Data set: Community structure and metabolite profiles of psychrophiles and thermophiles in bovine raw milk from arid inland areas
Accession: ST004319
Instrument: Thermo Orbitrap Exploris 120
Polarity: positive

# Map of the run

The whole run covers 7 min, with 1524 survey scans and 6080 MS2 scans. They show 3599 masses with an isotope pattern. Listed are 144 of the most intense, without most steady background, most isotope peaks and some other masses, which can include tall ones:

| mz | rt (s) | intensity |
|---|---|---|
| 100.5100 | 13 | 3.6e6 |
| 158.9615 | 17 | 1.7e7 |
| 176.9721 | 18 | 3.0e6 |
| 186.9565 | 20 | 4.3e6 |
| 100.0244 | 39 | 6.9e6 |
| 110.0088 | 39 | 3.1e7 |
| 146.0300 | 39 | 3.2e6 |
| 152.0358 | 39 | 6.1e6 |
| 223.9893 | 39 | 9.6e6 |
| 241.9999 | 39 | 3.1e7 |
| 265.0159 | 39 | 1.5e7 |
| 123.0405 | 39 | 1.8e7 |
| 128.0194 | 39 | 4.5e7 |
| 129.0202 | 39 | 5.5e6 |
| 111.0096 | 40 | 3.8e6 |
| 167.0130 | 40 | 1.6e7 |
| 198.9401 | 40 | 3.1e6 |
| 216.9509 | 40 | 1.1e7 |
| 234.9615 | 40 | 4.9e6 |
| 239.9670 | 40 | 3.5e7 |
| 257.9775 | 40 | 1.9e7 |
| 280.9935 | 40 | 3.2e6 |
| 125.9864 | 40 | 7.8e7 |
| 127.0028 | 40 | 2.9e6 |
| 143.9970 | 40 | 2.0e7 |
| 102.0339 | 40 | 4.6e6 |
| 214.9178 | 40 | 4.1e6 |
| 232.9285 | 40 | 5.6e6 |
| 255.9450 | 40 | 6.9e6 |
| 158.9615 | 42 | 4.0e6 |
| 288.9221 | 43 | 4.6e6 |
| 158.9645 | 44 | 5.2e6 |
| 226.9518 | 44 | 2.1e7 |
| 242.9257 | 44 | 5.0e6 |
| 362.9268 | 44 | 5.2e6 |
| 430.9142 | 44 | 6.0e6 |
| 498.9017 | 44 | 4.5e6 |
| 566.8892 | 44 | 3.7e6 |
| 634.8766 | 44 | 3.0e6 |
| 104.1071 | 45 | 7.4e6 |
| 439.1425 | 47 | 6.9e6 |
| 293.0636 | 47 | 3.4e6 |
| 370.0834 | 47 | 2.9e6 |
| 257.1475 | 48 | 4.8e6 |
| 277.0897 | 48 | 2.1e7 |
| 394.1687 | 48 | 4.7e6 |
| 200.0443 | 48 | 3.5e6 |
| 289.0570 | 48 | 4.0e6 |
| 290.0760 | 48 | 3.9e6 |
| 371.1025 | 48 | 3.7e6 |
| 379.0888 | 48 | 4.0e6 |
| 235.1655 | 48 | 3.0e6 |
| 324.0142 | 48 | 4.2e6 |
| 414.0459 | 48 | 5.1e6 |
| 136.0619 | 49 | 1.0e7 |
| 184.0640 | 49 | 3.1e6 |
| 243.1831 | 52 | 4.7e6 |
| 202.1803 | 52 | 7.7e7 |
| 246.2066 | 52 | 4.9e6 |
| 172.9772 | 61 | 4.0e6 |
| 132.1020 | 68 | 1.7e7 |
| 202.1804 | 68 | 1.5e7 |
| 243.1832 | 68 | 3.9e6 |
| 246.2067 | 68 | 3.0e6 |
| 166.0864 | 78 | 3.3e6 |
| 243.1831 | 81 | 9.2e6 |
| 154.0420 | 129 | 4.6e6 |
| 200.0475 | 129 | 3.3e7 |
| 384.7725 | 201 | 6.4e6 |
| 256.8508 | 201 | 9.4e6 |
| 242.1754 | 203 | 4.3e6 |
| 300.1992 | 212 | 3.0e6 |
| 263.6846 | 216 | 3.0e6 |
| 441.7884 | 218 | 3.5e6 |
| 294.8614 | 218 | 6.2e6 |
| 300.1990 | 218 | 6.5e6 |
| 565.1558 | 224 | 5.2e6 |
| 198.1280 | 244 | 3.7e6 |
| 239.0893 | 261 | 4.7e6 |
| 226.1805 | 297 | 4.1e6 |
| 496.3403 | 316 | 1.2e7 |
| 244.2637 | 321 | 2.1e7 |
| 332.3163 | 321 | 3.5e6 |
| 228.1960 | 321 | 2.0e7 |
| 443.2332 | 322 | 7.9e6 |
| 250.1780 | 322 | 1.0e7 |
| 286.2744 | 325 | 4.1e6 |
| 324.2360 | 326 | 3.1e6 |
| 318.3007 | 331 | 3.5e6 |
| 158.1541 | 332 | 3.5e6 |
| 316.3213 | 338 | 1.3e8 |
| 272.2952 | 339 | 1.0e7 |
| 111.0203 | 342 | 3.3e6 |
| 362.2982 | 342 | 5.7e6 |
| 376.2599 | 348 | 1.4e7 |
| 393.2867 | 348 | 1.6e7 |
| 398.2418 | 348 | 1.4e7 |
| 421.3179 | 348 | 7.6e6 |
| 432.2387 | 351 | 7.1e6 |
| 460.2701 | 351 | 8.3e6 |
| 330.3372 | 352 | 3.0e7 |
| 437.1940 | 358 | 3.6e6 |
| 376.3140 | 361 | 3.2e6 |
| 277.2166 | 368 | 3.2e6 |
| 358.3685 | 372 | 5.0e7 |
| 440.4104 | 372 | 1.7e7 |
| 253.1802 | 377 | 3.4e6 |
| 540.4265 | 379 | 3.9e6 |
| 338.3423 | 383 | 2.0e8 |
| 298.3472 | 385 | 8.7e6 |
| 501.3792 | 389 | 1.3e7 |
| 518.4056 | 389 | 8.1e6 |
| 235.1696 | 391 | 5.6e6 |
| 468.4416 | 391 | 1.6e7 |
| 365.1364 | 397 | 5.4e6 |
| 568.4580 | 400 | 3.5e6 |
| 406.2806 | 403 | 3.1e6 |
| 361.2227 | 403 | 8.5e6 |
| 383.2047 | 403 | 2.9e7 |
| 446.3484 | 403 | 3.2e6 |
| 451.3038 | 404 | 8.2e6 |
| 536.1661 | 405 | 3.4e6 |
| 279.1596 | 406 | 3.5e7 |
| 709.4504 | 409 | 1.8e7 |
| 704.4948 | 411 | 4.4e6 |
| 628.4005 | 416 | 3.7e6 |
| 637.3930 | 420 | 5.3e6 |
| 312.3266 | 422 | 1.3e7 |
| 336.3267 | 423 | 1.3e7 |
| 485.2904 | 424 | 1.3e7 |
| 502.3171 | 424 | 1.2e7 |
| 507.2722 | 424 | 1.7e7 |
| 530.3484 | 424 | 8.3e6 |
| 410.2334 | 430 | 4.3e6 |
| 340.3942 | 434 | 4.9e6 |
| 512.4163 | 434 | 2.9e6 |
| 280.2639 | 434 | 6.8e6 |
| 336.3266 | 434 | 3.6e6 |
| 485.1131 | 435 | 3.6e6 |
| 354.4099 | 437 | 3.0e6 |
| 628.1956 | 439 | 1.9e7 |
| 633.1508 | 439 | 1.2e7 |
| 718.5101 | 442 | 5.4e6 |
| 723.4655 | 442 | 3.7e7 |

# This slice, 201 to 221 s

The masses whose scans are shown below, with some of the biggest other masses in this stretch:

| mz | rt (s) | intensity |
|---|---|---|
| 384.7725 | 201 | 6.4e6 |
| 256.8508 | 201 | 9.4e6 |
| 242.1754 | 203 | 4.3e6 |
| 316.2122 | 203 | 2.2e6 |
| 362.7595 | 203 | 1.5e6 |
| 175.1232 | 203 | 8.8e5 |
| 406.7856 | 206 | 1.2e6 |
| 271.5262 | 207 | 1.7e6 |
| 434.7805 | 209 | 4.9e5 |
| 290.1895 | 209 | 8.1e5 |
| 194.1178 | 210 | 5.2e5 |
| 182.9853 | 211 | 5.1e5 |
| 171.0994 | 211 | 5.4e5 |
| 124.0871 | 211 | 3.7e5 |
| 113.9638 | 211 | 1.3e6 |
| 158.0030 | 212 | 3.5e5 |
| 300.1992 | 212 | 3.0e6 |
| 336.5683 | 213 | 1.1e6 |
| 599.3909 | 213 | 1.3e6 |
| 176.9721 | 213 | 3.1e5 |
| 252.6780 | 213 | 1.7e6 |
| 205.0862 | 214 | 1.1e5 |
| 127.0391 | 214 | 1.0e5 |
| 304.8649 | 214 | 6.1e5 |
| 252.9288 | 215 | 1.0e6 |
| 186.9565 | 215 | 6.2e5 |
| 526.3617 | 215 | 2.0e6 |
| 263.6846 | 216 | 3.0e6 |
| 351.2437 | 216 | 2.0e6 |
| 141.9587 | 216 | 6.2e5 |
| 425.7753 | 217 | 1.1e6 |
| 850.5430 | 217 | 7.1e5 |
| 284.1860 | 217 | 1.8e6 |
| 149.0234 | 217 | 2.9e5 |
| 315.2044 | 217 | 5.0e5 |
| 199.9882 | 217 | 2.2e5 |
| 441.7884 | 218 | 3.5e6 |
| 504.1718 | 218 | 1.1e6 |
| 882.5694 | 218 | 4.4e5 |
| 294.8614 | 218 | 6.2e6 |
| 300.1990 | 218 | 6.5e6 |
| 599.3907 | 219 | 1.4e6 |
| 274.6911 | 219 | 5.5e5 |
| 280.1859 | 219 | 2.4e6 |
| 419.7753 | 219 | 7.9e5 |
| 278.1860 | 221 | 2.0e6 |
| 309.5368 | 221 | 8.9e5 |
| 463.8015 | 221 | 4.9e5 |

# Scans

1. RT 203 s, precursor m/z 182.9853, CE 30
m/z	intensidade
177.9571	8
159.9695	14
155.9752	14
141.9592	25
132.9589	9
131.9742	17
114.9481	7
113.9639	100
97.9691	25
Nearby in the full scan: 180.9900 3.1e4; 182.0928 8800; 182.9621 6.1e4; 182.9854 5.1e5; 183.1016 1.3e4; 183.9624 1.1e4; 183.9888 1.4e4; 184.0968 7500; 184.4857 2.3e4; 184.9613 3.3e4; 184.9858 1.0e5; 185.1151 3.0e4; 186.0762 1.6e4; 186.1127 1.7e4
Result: Reads as inorganic or metal-containing ion. (p = 0.80)

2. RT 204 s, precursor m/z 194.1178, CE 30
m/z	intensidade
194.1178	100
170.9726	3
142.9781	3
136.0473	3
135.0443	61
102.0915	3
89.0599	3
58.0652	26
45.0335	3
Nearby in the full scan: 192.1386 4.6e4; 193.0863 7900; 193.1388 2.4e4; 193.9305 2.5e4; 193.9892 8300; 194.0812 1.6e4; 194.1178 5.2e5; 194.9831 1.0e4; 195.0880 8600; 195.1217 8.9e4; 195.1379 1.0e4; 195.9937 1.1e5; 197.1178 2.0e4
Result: [M]+ of C11H16NO2; best candidate, uncertain: (4-carboxyphenyl)methyl-trimethylazanium, C[N+](C)(C)Cc1ccc(C(=O)O)cc1. (p = 0.55).
Peak assignments: m/z 45.0335 C2H5O+; m/z 58.0652 C3H8N+; m/z 102.0915 C5H12NO+; m/z 135.0443 C8H7O2+; m/z 194.1178 C11H16NO2+ (precursor)
Structure candidates for C11H16NO2 [M]+, most likely first: 0.55 (4-carboxyphenyl)methyl-trimethylazanium, C[N+](C)(C)Cc1ccc(C(=O)O)cc1; 0.06 (3-carboxyphenyl)methyl-trimethylazanium, C[N+](C)(C)Cc1cccc(C(=O)O)c1; 0.39 none of these

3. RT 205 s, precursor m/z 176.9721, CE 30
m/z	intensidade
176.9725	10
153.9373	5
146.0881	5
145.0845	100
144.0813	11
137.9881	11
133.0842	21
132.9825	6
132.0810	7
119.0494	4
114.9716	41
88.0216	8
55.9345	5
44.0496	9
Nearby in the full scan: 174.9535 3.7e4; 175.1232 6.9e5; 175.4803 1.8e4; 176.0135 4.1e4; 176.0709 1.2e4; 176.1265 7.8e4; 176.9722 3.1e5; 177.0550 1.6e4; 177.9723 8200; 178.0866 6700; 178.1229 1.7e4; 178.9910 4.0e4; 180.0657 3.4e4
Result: Reads as inorganic or metal-containing ion. A better scan would help confirm this. (p = 0.78)

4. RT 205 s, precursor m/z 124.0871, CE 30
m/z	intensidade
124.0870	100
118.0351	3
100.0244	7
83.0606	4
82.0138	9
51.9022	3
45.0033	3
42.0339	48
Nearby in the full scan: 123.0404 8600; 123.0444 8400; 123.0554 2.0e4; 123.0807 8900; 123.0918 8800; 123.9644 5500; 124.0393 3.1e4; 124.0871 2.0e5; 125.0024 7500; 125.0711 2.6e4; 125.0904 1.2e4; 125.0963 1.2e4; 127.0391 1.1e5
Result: Ion C6H10N3+, likely [M+H]+ of C6H9N3; structure open. A better scan would help confirm this. (p = 0.80).
Peak assignments: m/z 42.0339 C2H4N+; m/z 83.0606 C4H7N2+; m/z 124.0870 C6H10N3+ (precursor)
Structure candidates for C6H9N3 [M+H]+, most likely first: 0.43 3,3'-Iminobispropanenitrile, N#CCCNCCC#N; 0.03 2-amino-4,6-dimethylpyrimidine, Cc1cc(C)nc(N)n1; 0.54 none of these

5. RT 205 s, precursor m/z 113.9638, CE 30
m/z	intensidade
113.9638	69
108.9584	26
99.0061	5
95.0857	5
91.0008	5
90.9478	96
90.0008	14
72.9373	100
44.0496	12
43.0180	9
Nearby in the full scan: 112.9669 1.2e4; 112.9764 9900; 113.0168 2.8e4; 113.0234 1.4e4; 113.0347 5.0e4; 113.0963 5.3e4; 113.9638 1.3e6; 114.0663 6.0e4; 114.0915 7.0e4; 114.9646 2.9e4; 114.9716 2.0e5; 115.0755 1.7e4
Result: Probably not a sample metabolite as such: iron adduct ion, FeC2H4NO+. (p = 0.97)

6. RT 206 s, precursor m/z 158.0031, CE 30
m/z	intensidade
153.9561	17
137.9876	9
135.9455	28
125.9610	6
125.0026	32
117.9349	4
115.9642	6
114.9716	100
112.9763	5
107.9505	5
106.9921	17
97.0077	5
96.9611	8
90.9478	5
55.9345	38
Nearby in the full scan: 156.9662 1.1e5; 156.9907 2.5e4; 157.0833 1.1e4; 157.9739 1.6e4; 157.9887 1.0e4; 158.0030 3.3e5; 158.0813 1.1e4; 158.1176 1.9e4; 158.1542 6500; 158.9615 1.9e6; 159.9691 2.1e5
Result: Reads as inorganic or metal-containing ion. (p = 0.80)

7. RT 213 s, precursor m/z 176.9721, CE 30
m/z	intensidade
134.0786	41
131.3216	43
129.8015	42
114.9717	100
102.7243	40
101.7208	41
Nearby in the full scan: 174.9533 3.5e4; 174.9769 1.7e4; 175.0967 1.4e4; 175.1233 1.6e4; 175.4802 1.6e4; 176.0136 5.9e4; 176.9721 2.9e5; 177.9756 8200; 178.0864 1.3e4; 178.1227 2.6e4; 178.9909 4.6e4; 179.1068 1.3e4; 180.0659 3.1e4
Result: Reads as inorganic or metal-containing ion. A better scan would help confirm this. (p = 0.78)

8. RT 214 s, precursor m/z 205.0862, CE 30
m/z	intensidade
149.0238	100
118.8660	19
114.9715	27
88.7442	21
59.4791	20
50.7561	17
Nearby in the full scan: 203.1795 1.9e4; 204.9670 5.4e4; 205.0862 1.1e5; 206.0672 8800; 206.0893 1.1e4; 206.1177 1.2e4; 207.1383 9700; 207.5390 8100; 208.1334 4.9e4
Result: The ion is C12H13O3+. Some main peaks are unassigned, so the spectrum may be mixed.

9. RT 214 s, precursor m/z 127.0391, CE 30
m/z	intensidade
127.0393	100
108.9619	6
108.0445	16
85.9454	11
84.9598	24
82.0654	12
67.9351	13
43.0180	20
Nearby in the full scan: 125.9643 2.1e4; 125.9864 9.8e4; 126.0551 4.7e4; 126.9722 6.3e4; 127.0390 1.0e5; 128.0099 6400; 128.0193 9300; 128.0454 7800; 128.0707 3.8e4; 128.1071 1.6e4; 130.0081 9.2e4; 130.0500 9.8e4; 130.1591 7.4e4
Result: The ion is C6H7O3+.

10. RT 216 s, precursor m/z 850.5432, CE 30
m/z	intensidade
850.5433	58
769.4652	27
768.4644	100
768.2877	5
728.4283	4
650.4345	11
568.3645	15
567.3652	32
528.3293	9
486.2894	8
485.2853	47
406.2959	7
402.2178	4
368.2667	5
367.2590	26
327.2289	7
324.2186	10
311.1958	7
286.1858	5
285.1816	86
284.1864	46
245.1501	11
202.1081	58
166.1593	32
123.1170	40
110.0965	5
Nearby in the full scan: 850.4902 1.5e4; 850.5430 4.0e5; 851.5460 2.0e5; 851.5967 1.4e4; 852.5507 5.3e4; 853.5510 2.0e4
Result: By mass alone: 166.1593 C11H20N+, 123.1170 C9H15+, 110.0965 C7H12N+.

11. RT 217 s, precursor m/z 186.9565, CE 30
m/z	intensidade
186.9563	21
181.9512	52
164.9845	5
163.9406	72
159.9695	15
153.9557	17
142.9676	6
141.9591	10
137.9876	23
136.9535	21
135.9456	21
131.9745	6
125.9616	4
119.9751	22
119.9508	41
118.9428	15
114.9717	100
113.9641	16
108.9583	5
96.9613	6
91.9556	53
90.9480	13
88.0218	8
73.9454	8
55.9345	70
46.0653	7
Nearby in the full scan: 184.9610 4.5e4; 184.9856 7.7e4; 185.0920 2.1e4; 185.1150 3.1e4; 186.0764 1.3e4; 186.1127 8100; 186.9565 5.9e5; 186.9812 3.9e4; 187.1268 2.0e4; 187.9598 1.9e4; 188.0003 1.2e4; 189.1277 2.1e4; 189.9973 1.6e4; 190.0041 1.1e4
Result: Reads as inorganic or metal-containing ion. (p = 0.80)

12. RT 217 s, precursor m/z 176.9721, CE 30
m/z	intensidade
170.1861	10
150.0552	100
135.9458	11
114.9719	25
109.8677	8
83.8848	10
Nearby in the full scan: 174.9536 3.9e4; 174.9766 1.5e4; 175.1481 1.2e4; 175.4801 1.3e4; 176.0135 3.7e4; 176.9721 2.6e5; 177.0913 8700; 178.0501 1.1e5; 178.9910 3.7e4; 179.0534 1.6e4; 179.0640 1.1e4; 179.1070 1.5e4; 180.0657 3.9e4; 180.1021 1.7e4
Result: Reads as inorganic or metal-containing ion. A better scan would help confirm this. (p = 0.78)

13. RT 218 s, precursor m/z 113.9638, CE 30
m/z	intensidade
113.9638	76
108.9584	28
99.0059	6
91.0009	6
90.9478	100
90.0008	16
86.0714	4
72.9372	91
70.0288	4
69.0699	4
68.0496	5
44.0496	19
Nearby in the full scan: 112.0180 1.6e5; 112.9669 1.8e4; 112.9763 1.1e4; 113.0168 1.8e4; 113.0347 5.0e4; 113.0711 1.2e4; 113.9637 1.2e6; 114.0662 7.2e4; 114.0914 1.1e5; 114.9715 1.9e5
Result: Probably not a sample metabolite as such: iron adduct ion, FeC2H4NO+. (p = 0.97)

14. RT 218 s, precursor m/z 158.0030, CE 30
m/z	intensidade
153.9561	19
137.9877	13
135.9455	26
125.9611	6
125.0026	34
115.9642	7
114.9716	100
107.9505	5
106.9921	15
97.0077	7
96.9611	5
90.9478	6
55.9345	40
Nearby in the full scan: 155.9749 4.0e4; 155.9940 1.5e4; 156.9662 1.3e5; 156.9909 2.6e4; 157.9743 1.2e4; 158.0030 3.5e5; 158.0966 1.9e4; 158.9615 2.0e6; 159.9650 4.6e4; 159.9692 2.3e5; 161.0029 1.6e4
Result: Reads as inorganic or metal-containing ion. (p = 0.80)

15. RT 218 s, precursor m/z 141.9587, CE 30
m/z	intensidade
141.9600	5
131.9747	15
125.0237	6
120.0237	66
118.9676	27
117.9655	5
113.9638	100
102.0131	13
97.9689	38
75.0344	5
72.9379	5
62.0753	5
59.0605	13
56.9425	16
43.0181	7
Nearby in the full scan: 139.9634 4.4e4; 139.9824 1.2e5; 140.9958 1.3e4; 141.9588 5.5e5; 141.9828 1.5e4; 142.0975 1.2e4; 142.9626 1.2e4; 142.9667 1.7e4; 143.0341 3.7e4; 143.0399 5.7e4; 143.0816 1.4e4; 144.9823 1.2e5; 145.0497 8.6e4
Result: Reads as inorganic or metal-containing ion. (p = 0.80)

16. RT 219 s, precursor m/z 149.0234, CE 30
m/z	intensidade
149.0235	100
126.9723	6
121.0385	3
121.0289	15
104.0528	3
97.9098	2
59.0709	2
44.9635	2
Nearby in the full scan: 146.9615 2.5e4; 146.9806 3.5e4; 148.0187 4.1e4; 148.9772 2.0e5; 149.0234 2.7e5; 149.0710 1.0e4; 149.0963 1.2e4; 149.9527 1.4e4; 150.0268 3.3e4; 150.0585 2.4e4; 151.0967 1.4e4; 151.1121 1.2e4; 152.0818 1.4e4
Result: Tentative composition C8H5O3+.

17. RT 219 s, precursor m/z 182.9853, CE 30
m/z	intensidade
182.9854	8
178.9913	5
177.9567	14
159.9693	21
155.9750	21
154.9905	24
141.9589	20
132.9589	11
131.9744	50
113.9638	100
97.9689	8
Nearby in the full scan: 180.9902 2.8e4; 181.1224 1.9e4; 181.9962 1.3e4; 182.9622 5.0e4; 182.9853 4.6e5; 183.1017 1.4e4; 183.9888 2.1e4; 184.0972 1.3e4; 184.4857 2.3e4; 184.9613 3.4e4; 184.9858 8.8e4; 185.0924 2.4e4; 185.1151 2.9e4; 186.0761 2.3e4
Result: Reads as inorganic or metal-containing ion. (p = 0.80)

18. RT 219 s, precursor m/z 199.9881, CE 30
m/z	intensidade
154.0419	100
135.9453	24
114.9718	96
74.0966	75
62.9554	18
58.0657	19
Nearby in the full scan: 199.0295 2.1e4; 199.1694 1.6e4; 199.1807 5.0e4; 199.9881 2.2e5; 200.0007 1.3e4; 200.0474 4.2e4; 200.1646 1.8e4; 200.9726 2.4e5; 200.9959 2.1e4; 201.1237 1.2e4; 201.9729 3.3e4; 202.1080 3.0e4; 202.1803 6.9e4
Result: Reads as metal adduct ion. (p = 0.59)

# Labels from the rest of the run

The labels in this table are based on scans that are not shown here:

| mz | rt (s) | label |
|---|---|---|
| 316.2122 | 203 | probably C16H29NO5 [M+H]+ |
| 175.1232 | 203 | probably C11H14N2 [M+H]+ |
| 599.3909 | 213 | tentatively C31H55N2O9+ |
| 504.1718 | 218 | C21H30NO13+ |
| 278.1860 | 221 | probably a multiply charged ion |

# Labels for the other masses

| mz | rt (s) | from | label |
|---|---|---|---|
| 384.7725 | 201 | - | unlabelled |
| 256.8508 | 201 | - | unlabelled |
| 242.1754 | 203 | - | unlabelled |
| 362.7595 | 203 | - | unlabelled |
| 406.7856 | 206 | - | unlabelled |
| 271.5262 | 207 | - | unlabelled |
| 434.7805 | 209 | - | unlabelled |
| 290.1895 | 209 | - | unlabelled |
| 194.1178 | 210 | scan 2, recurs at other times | tentatively (4-carboxyphenyl)methyl-trimethylazanium, C11H16NO2 [M]+, usually a lab contaminant (perhaps background, or a peak's tail) |
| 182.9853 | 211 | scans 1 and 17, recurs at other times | probably an inorganic or metal-containing ion (perhaps background, or a peak's tail) |
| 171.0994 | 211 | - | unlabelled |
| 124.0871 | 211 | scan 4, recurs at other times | probably C6H9N3 [M+H]+ (perhaps background, or a peak's tail) |
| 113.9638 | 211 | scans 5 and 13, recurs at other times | probably an iron adduct ion (perhaps background, or a peak's tail) |
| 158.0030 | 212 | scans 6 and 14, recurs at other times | probably an inorganic or metal-containing ion (perhaps background, or a peak's tail) |
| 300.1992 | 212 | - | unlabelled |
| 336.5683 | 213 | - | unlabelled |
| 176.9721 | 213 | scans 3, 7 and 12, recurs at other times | probably an inorganic or metal-containing ion (perhaps background, or a peak's tail) |
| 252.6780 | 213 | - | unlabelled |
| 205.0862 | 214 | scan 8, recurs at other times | probably C12H13O3+ (the spectrum may be mixed) (perhaps background, or a peak's tail) |
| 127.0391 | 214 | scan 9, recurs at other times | probably C6H7O3+ (perhaps background, or a peak's tail) |
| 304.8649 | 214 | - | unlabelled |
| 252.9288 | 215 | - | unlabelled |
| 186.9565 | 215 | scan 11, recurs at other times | probably an inorganic or metal-containing ion (perhaps background, or a peak's tail) |
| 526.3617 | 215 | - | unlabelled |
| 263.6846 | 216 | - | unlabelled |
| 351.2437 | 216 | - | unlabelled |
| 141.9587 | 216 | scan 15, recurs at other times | probably an inorganic or metal-containing ion (perhaps background, or a peak's tail) |
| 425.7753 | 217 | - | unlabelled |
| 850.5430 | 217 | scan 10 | unlabelled |
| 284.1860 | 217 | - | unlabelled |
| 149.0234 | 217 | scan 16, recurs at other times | tentatively C8H5O3+ (perhaps background, or a peak's tail) |
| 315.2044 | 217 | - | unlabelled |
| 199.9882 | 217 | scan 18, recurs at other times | probably a metal adduct ion (perhaps background, or a peak's tail) |
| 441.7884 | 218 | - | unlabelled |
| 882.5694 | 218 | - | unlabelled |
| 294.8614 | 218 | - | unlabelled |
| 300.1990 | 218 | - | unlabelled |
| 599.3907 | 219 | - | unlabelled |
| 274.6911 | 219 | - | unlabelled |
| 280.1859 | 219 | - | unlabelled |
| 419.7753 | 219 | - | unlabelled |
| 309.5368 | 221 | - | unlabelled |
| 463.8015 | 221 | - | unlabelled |